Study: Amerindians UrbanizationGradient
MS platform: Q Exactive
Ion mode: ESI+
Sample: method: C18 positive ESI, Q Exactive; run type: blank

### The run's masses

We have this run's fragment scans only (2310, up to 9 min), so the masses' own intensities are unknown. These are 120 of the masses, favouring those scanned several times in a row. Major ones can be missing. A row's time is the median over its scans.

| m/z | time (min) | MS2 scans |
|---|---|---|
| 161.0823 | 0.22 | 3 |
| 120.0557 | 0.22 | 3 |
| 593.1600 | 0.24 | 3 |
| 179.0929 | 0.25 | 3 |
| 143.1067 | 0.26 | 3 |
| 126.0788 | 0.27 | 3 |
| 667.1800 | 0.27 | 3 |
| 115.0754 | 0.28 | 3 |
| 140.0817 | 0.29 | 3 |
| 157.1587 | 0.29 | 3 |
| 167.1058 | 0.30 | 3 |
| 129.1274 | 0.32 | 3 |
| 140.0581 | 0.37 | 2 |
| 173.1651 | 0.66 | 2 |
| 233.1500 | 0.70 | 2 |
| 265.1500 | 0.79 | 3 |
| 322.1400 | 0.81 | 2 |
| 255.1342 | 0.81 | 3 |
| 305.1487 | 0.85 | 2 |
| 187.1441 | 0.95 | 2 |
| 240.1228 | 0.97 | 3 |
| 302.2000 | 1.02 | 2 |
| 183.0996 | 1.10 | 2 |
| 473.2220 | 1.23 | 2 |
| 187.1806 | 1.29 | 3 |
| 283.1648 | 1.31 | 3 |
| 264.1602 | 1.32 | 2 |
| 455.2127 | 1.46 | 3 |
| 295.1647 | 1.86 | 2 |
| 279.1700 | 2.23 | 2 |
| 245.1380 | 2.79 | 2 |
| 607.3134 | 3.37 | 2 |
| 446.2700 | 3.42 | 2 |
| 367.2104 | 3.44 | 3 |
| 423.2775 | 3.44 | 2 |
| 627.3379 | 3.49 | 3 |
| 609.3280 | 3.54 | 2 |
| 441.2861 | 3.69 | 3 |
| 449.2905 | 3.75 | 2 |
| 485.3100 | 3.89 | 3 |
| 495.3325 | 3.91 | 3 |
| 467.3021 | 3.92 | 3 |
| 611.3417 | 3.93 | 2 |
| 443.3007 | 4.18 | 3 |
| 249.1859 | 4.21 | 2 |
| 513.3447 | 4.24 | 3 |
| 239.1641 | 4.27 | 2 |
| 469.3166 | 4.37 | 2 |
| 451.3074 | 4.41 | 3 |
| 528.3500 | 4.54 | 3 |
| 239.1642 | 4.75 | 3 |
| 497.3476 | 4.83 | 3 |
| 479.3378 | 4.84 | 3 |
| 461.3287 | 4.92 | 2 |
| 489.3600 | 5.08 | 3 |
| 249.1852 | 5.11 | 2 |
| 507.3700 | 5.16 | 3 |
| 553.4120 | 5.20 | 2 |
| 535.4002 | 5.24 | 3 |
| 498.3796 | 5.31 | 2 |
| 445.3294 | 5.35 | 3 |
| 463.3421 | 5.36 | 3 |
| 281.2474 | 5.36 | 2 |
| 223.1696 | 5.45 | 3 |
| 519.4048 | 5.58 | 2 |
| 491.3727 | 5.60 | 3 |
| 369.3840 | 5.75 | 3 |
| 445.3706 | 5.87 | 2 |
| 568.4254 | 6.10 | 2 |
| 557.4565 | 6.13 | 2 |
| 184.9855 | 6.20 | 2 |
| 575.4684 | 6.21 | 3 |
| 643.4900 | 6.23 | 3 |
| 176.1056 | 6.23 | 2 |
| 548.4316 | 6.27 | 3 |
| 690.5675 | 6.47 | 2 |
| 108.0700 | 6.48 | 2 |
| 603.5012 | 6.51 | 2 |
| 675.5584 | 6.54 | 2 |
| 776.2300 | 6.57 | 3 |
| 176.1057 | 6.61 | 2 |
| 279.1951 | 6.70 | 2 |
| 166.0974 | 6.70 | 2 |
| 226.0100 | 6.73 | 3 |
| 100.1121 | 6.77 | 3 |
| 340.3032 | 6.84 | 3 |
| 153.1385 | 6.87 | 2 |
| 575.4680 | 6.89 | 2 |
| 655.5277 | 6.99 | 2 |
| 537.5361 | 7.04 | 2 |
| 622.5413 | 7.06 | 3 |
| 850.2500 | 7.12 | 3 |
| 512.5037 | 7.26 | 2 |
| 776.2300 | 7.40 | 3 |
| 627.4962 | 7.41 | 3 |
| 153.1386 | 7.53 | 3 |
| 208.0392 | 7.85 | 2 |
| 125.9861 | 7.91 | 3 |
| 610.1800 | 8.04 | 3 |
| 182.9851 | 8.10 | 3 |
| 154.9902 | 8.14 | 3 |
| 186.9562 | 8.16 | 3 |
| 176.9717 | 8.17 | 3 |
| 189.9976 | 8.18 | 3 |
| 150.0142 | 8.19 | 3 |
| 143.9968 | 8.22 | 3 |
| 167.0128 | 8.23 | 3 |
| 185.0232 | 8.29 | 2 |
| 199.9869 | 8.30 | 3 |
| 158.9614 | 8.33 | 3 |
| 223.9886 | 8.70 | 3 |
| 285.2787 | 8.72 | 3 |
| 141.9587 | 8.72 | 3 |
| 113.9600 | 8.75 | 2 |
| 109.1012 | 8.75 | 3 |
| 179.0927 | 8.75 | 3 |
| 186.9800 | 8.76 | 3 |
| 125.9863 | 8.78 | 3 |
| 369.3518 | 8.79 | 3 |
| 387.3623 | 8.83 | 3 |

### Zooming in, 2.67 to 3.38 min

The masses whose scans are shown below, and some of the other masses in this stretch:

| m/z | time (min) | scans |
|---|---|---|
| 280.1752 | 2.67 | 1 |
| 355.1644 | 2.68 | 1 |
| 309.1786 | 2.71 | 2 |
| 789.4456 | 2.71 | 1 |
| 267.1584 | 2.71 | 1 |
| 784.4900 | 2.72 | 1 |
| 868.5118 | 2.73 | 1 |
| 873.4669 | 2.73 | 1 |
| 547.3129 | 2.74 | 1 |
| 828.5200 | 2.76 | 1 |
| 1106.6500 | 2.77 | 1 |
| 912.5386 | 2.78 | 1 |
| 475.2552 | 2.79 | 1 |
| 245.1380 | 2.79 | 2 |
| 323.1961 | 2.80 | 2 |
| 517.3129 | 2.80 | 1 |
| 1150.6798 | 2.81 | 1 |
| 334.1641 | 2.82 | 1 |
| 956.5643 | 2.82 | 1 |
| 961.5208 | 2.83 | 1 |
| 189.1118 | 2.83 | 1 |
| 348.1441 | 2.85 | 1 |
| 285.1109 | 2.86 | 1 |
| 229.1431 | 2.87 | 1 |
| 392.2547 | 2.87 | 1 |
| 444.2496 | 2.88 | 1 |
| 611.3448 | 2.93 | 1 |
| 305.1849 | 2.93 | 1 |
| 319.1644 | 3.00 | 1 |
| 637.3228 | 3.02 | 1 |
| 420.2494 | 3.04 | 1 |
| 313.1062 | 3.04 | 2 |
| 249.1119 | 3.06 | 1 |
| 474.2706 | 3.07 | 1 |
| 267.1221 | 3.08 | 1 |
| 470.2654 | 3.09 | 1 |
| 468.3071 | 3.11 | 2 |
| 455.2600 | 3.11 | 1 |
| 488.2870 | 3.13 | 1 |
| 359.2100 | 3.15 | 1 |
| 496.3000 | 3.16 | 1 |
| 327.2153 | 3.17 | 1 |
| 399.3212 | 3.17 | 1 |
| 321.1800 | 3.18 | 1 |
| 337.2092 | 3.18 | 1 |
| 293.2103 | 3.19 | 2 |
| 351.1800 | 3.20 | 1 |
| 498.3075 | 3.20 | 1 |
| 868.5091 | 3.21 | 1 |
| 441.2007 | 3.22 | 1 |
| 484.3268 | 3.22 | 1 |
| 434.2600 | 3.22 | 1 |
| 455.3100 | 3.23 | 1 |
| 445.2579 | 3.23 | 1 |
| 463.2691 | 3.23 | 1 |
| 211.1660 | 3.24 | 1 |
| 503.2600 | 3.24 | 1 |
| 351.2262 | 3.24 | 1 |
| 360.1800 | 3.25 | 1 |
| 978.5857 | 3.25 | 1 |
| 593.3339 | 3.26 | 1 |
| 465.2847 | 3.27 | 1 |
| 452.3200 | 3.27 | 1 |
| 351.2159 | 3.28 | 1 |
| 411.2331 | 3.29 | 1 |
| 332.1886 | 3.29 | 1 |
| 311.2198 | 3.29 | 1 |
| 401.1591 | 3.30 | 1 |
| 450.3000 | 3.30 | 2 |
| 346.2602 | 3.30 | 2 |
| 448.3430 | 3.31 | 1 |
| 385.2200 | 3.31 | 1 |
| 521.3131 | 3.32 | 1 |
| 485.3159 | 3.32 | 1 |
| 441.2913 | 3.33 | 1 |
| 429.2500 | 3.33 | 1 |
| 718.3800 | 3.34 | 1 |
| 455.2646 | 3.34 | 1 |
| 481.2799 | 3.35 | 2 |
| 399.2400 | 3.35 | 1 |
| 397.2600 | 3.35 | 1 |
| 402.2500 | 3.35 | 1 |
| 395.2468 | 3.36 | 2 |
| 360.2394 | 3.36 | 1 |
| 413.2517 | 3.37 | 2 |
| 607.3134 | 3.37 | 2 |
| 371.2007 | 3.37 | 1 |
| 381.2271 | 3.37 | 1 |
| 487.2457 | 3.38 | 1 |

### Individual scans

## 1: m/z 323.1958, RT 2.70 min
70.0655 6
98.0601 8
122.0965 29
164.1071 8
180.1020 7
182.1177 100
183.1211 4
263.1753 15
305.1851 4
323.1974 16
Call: Neutral losses: C2H4O2 to 263.1753. Assigned ions: 263.1753 C15H23N2O2+, 182.1177 C10H16NO2+, 180.1020 C10H14NO2+, 164.1071 C10H14NO+, 122.0965 C8H12N+, 98.0601 C5H8NO+. Tentative composition C17H27N2O4+. Estimated probability 0.66.

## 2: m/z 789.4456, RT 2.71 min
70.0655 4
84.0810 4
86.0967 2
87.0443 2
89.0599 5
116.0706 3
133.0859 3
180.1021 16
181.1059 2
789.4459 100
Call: By mass alone: 116.0706 C5H10NO2+, 89.0599 C4H9O2+, 86.0967 C5H12N+, 84.0810 C5H10N+, 70.0655 C4H8N+. No confident formula. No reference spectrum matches.

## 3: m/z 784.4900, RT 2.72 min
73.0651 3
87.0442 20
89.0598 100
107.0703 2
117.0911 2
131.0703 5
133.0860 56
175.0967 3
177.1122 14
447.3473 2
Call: Fragments: 177.1122 C8H17O4+, 131.0703 C6H11O3+, 89.0598 C4H9O2+, 87.0442 C4H7O2+. [M+NH4]+ of C34H70O18, probably HO-PEG17-OH, OCCOCCOCCOCCOCCOCCOCCOCCOCCOCCOCCOCCOCCOCCOCCOCCOCCO. Estimated probability 0.87. Class: Organooxygen compounds.
Chance of each structure for C34H70O18 [M+NH4]+:
HO-PEG17-OH, OCCOCCOCCOCCOCCOCCOCCOCCOCCOCCOCCOCCOCCOCCOCCOCCOCCO: 0.87
none of these: 0.13

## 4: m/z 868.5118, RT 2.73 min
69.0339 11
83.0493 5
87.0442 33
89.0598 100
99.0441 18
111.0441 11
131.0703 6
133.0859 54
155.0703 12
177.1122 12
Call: By mass alone: 89.0598 C4H9O2+, 87.0442 C4H7O2+, 69.0339 C4H5O+. No confident formula. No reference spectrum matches.

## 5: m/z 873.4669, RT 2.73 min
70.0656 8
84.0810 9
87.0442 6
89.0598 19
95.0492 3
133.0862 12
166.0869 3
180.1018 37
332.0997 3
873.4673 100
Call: By mass alone: 89.0598 C4H9O2+, 87.0442 C4H7O2+, 84.0810 C5H10N+, 70.0656 C4H8N+. No confident formula. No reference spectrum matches.

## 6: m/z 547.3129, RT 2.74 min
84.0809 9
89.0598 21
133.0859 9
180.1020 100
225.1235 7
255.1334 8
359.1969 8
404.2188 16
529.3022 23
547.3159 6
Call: Neutral losses: H2O to 529.3022. By mass alone: 89.0598 C4H9O2+, 84.0809 C5H10N+. Formula candidates: C28H43N4O7+, score 0.29. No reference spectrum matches.

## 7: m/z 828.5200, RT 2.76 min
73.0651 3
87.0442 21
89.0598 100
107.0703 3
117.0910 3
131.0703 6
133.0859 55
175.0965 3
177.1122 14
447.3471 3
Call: Peaks explained: 89.0598 C4H9O2+, 87.0442 C4H7O2+. [M+NH4]+ of C36H74O19, probably OCCOCCOCCOCCOCCOCCOCCOCCOCCOCCOCCOCCOCCOCCOCCOCCOCCOCCO. Estimated probability 0.70.
Chance of each structure for C36H74O19 [M+NH4]+:
OCCOCCOCCOCCOCCOCCOCCOCCOCCOCCOCCOCCOCCOCCOCCOCCOCCOCCO: 0.70
none of these: 0.30

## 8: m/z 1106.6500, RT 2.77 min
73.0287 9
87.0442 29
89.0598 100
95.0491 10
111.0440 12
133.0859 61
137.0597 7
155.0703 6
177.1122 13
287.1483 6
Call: By mass alone: 89.0598 C4H9O2+, 87.0442 C4H7O2+, 73.0287 C3H5O2+. No confident formula. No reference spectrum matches.

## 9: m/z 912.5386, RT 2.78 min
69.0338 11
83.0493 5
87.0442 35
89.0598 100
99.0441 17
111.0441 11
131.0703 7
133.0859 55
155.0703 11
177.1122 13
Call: By mass alone: 89.0598 C4H9O2+, 87.0442 C4H7O2+, 69.0338 C4H5O+. No confident formula. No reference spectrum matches.

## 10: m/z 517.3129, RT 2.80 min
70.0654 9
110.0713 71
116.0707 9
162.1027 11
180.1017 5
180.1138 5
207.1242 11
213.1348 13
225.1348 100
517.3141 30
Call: By mass alone: 116.0707 C5H10NO2+, 70.0654 C4H8N+. No confident formula. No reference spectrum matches.

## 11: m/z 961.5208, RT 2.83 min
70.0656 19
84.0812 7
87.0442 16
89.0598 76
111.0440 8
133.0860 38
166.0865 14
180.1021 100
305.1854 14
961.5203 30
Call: Fragment formulas: 180.1021 C10H14NO2+, 70.0656 C4H8N+. Tentative composition C53H69N8O9+. Estimated probability 0.57.

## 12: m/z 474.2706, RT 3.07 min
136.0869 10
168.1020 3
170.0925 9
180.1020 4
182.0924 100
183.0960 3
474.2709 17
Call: No confident formula. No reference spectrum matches.

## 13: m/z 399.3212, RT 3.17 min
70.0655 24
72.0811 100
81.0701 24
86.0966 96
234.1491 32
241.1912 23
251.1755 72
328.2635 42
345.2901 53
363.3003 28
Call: Neutral losses: 2 H2O to 363.3003, 3 H2O to 345.2901. Likely formula C22H42N2O4 ([M+H]+, ion C22H43N2O4+). A better scan would help confirm this. Estimated probability 0.91.

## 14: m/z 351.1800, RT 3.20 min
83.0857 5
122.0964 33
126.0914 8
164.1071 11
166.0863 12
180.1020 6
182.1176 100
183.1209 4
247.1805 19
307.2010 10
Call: Tentative composition C17H28NaO6+. This spectrum alone may not be enough to confirm it. Much of the strong signal is not assigned to this ion.

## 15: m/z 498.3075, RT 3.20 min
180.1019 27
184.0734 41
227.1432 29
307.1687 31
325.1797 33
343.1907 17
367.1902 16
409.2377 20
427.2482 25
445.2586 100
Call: No confident formula. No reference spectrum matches.

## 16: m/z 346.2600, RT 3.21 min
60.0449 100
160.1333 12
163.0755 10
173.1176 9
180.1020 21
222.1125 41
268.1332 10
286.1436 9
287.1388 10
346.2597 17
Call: Assigned product ions: 180.1020 C10H14NO2+, 60.0449 C2H6NO+. Likely formula C18H35NO5 ([M+H]+, ion C18H36NO5+). Estimated probability 0.73.

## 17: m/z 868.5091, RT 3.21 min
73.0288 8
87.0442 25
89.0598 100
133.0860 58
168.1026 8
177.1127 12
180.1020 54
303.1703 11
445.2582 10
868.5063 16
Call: By mass alone: 89.0598 C4H9O2+, 87.0442 C4H7O2+, 73.0288 C3H5O2+. No confident formula. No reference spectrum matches.

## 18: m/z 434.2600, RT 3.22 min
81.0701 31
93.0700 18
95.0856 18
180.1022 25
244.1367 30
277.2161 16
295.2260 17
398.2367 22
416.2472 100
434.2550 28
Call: Tentative composition C21H40NO6S+. A better scan would help confirm this. Estimated probability 0.74.

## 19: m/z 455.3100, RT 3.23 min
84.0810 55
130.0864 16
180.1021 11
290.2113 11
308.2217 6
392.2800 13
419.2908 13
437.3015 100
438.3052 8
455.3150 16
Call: Neutral losses: H2O to 437.3015, 2 H2O to 419.2908. Fragment formulas: 437.3015 C24H41N2O5+, 84.0810 C5H10N+. Likely formula C24H42N2O6 ([M+H]+, ion C24H43N2O6+). Estimated probability 0.72.

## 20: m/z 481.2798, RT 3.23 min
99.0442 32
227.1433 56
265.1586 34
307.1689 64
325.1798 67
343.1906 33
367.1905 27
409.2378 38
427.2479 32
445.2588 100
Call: Neutral losses: 2 H2O to 445.2588, 3 H2O to 427.2479. Tentative composition C26H41O8+. A better scan would help confirm this. Estimated probability 0.77.

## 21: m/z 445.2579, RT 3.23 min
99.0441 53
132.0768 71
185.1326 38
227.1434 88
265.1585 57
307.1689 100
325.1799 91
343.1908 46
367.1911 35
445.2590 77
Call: Assigned ions: 325.1799 C21H25O3+, 265.1585 C19H21O+, 227.1434 C16H19O+. Tentative composition C26H37O6+. Estimated probability 0.74.

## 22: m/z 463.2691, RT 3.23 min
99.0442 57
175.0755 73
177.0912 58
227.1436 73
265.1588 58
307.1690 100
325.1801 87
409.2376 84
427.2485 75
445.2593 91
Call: Neutral losses: H2O to 445.2593, 2 H2O to 427.2485, 3 H2O to 409.2376. Assigned ions: 445.2593 C26H37O6+, 409.2376 C26H33O4+. Tentative composition C26H39O7+. Estimated probability 0.89.

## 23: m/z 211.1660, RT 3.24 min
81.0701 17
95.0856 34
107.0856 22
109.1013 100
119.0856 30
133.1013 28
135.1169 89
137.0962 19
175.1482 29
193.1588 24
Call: By mass alone: 135.1169 C10H15+. No confident formula. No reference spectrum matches.

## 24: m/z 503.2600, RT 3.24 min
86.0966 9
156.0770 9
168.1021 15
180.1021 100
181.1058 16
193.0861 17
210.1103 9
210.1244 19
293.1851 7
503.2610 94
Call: Tentative composition C26H40NaO8+. Another ion of the same compound would help confirm this.

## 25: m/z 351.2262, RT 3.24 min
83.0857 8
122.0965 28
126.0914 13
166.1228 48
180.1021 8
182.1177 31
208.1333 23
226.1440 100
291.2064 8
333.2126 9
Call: By mass alone: 122.0965 C8H12N+, 83.0857 C6H11+. Formula candidates: C19H31N2O4+, score 0.77. If right, neutral C19H30N2O4, [M+H]+. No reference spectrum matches.

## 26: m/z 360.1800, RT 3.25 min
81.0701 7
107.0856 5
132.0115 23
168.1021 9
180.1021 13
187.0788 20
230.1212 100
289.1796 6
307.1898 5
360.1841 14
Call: Tentative composition C20H26NO5+. This spectrum alone may not be enough to confirm it. Much of the strong signal is not assigned to this ion.

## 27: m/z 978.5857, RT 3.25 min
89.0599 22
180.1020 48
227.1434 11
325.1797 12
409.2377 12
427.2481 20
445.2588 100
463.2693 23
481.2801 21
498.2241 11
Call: By mass alone: 89.0599 C4H9O2+. No confident formula. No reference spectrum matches.

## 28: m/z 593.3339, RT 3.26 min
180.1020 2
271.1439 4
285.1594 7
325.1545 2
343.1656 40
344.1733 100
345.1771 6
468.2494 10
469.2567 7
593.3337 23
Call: Fragments: 469.2567 C28H37O6+, 468.2494 C26H34N3O5+, 343.1656 C19H23N2O4+. Likely formula C33H44N4O6 ([M+H]+, ion C33H45N4O6+). Estimated probability 0.74. Class: Tetrapyrroles and derivatives.
Chance of each structure for C33H44N4O6 [M+H]+:
CCC1=C(C)C(Cc2[nH]c(C=C3N=C(CC4NC(=O)C(C)C4CC)C(C)=C3CCC(=O)O)c(CCC(=O)O)c2C)NC1=O (in silico): 0.16
none of these: 0.84

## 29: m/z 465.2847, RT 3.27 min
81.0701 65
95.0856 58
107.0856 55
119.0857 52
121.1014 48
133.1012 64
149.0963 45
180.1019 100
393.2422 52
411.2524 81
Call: Neutral losses: 3 H2O to 411.2524. By mass alone: 119.0857 C9H11+, 107.0856 C8H11+, 95.0856 C7H11+, 81.0701 C6H9+. No confident formula. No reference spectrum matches.

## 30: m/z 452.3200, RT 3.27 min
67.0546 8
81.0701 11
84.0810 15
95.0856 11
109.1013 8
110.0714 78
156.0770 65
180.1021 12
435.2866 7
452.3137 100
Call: By mass alone: 109.1013 C8H13+, 95.0856 C7H11+, 84.0810 C5H10N+, 81.0701 C6H9+, 67.0546 C5H7+. No confident formula. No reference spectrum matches.

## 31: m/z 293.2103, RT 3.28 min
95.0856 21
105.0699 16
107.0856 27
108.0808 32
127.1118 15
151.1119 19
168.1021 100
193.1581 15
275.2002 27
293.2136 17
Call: Neutral losses: H2O to 275.2002. Peaks explained: 275.2002 C18H27O2+, 107.0856 C8H11+. Likely formula C18H28O3 ([M+H]+, ion C18H29O3+). Estimated probability 0.79.

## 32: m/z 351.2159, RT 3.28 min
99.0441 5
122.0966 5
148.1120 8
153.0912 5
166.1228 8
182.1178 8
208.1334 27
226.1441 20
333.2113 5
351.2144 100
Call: The ion is C20H31O5+. A better scan would help confirm this.

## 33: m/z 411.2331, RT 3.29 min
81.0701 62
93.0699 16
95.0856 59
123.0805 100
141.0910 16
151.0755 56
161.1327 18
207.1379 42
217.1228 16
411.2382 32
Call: By mass alone: 161.1327 C12H17+, 95.0856 C7H11+, 93.0699 C7H9+, 81.0701 C6H9+. Formula candidates: C17H35N2O9+, score 0.16; C29H31O2+, score 0.11. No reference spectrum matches.

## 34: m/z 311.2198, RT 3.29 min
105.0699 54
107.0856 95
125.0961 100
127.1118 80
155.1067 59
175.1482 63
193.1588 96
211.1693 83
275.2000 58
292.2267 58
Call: Neutral losses: 2 H2O to 275.2000. By mass alone: 107.0856 C8H11+, 105.0699 C8H9+. No confident formula. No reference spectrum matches.

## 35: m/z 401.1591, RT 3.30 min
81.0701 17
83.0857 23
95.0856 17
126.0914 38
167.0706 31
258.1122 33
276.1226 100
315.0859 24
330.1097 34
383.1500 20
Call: Neutral losses: H2O to 383.1500. Assigned ions: 383.1500 C22H23O6+, 315.0859 C17H15O6+, 167.0706 C9H11O3+, 95.0856 C7H11+, 83.0857 C6H11+, 81.0701 C6H9+. Tentative composition C22H25O7+. Estimated probability 0.59.

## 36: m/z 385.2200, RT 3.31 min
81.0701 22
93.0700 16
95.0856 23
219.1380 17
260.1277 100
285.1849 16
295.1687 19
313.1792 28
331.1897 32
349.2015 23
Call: Neutral losses: 3 H2O to 331.1897. By mass alone: 95.0856 C7H11+, 93.0700 C7H9+, 81.0701 C6H9+. No confident formula. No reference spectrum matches.

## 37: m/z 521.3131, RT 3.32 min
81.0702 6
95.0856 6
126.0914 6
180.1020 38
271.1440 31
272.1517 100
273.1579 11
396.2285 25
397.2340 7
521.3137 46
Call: By mass alone: 95.0856 C7H11+, 81.0702 C6H9+. No confident formula. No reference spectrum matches.

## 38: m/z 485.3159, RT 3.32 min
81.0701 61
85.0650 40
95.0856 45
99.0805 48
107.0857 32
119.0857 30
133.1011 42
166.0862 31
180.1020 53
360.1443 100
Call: By mass alone: 119.0857 C9H11+, 107.0857 C8H11+, 95.0856 C7H11+, 81.0701 C6H9+. No confident formula. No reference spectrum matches.

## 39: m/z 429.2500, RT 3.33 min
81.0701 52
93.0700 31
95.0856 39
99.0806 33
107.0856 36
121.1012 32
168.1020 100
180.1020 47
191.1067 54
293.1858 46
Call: By mass alone: 107.0856 C8H11+, 95.0856 C7H11+, 93.0700 C7H9+, 81.0701 C6H9+. Formula candidates: C23H33N4O4+, score 0.16. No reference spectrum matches.

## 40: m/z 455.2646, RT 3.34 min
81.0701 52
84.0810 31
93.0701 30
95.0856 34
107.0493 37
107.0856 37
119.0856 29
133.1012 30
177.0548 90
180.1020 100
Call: By mass alone: 107.0856 C8H11+, 95.0856 C7H11+, 93.0701 C7H9+, 84.0810 C5H10N+, 81.0701 C6H9+. Formula candidates: C25H35N4O4+, score 0.13. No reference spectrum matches.

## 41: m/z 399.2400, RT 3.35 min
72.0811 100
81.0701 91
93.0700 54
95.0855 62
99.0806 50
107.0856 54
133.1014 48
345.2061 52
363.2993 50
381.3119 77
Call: By mass alone: 107.0856 C8H11+, 95.0855 C7H11+, 93.0700 C7H9+, 81.0701 C6H9+, 72.0811 C4H10N+. No confident formula. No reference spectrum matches.

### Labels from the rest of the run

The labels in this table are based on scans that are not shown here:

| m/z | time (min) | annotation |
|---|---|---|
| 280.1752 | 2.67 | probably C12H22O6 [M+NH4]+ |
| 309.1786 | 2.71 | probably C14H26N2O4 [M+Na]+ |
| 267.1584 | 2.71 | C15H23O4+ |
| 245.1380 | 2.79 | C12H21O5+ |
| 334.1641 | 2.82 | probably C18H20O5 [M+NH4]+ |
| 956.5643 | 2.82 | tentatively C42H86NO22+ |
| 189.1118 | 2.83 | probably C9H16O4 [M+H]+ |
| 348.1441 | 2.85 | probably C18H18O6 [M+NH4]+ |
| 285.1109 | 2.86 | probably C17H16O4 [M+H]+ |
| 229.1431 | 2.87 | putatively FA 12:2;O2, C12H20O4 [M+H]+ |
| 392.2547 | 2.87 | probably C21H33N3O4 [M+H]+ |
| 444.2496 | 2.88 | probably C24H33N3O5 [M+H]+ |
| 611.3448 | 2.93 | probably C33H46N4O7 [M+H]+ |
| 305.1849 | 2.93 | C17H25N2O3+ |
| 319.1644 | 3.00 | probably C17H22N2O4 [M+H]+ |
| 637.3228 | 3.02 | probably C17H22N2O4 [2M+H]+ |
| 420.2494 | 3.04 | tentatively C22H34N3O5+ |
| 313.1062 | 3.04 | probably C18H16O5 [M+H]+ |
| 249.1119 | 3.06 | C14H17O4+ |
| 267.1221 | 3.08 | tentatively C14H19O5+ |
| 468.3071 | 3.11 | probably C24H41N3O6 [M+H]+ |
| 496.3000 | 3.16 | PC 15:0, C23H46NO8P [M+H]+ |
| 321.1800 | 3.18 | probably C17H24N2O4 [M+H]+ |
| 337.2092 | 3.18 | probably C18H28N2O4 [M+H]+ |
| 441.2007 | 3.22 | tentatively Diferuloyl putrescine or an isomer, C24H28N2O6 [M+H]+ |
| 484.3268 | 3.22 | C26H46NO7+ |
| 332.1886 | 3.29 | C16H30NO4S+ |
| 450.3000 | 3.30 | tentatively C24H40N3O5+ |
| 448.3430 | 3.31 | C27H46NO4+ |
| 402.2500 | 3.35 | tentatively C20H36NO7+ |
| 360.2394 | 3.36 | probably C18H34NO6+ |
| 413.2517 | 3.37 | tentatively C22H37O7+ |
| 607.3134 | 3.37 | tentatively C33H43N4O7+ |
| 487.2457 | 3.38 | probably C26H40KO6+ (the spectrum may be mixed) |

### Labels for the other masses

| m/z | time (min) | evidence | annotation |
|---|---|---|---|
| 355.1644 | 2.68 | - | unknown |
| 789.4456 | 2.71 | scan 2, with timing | probably [M+Na]+ of the molecule that gives 784.4900 (likely HO-PEG17-OH), usually a lab contaminant |
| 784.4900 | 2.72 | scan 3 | likely HO-PEG17-OH, C34H70O18 [M+NH4]+, usually a lab contaminant |
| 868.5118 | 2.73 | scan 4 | unknown |
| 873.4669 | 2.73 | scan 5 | unknown |
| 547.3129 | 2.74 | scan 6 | unknown |
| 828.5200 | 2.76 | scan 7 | likely OCCOCCOCCOCCOCCOCCOCCOCCOCCOCCOCCOCCOCCOCCOCCOCCOCCOCCO, C36H74O19 [M+NH4]+, usually a lab contaminant |
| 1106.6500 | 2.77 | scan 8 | unknown |
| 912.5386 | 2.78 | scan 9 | unknown |
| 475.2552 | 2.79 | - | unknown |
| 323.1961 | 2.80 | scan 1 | tentatively C17H27N2O4+ |
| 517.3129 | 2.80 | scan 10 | unknown |
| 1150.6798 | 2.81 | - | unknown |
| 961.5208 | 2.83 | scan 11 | tentatively C53H69N8O9+ |
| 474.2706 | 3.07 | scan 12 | unknown |
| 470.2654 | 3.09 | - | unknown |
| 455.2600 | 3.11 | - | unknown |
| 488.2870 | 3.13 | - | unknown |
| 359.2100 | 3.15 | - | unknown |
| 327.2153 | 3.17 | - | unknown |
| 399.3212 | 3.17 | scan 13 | probably C22H42N2O4 [M+H]+ |
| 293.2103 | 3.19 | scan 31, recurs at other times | probably C18H28O3 [M+H]+ (perhaps background, or a peak's tail) |
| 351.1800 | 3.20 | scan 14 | tentatively C17H28NaO6+ (the spectrum may be mixed) |
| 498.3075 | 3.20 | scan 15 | unknown |
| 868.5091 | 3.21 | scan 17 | unknown |
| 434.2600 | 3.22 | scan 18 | tentatively C21H40NO6S+ |
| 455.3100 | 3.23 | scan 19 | probably C24H42N2O6 [M+H]+ |
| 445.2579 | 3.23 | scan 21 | tentatively C26H37O6+ |
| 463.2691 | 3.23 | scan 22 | tentatively C26H39O7+ |
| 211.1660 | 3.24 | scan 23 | unknown |
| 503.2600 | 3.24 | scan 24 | tentatively C26H40NaO8+ |
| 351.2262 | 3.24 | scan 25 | unknown |
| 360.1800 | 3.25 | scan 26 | tentatively C20H26NO5+ (the spectrum may be mixed) |
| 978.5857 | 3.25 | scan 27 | unknown |
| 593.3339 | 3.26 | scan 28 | probably C33H44N4O6 [M+H]+ |
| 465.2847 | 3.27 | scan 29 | unknown |
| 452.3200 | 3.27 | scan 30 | unknown |
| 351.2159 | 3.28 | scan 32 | probably C20H31O5+ |
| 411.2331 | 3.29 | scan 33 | unknown |
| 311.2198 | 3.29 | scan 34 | unknown |
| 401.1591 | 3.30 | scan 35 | tentatively C22H25O7+ |
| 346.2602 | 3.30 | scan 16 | probably C18H35NO5 [M+H]+ |
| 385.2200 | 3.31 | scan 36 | unknown |
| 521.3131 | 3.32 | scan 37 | unknown |
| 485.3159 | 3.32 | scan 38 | unknown |
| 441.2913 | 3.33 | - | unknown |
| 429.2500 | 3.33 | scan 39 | unknown |
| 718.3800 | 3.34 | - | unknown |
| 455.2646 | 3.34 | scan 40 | unknown |
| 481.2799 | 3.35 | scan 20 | tentatively C26H41O8+ |
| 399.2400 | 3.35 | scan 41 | unknown |
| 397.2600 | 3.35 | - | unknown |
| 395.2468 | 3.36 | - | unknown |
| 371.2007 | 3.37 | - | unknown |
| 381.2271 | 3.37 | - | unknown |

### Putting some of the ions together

- At 2.72 min, 2 masses probably come from one molecule, likely HO-PEG17-OH (C34H70O18), usually a lab contaminant: 784.4900 [M+NH4]+ and 789.4456 [M+Na]+.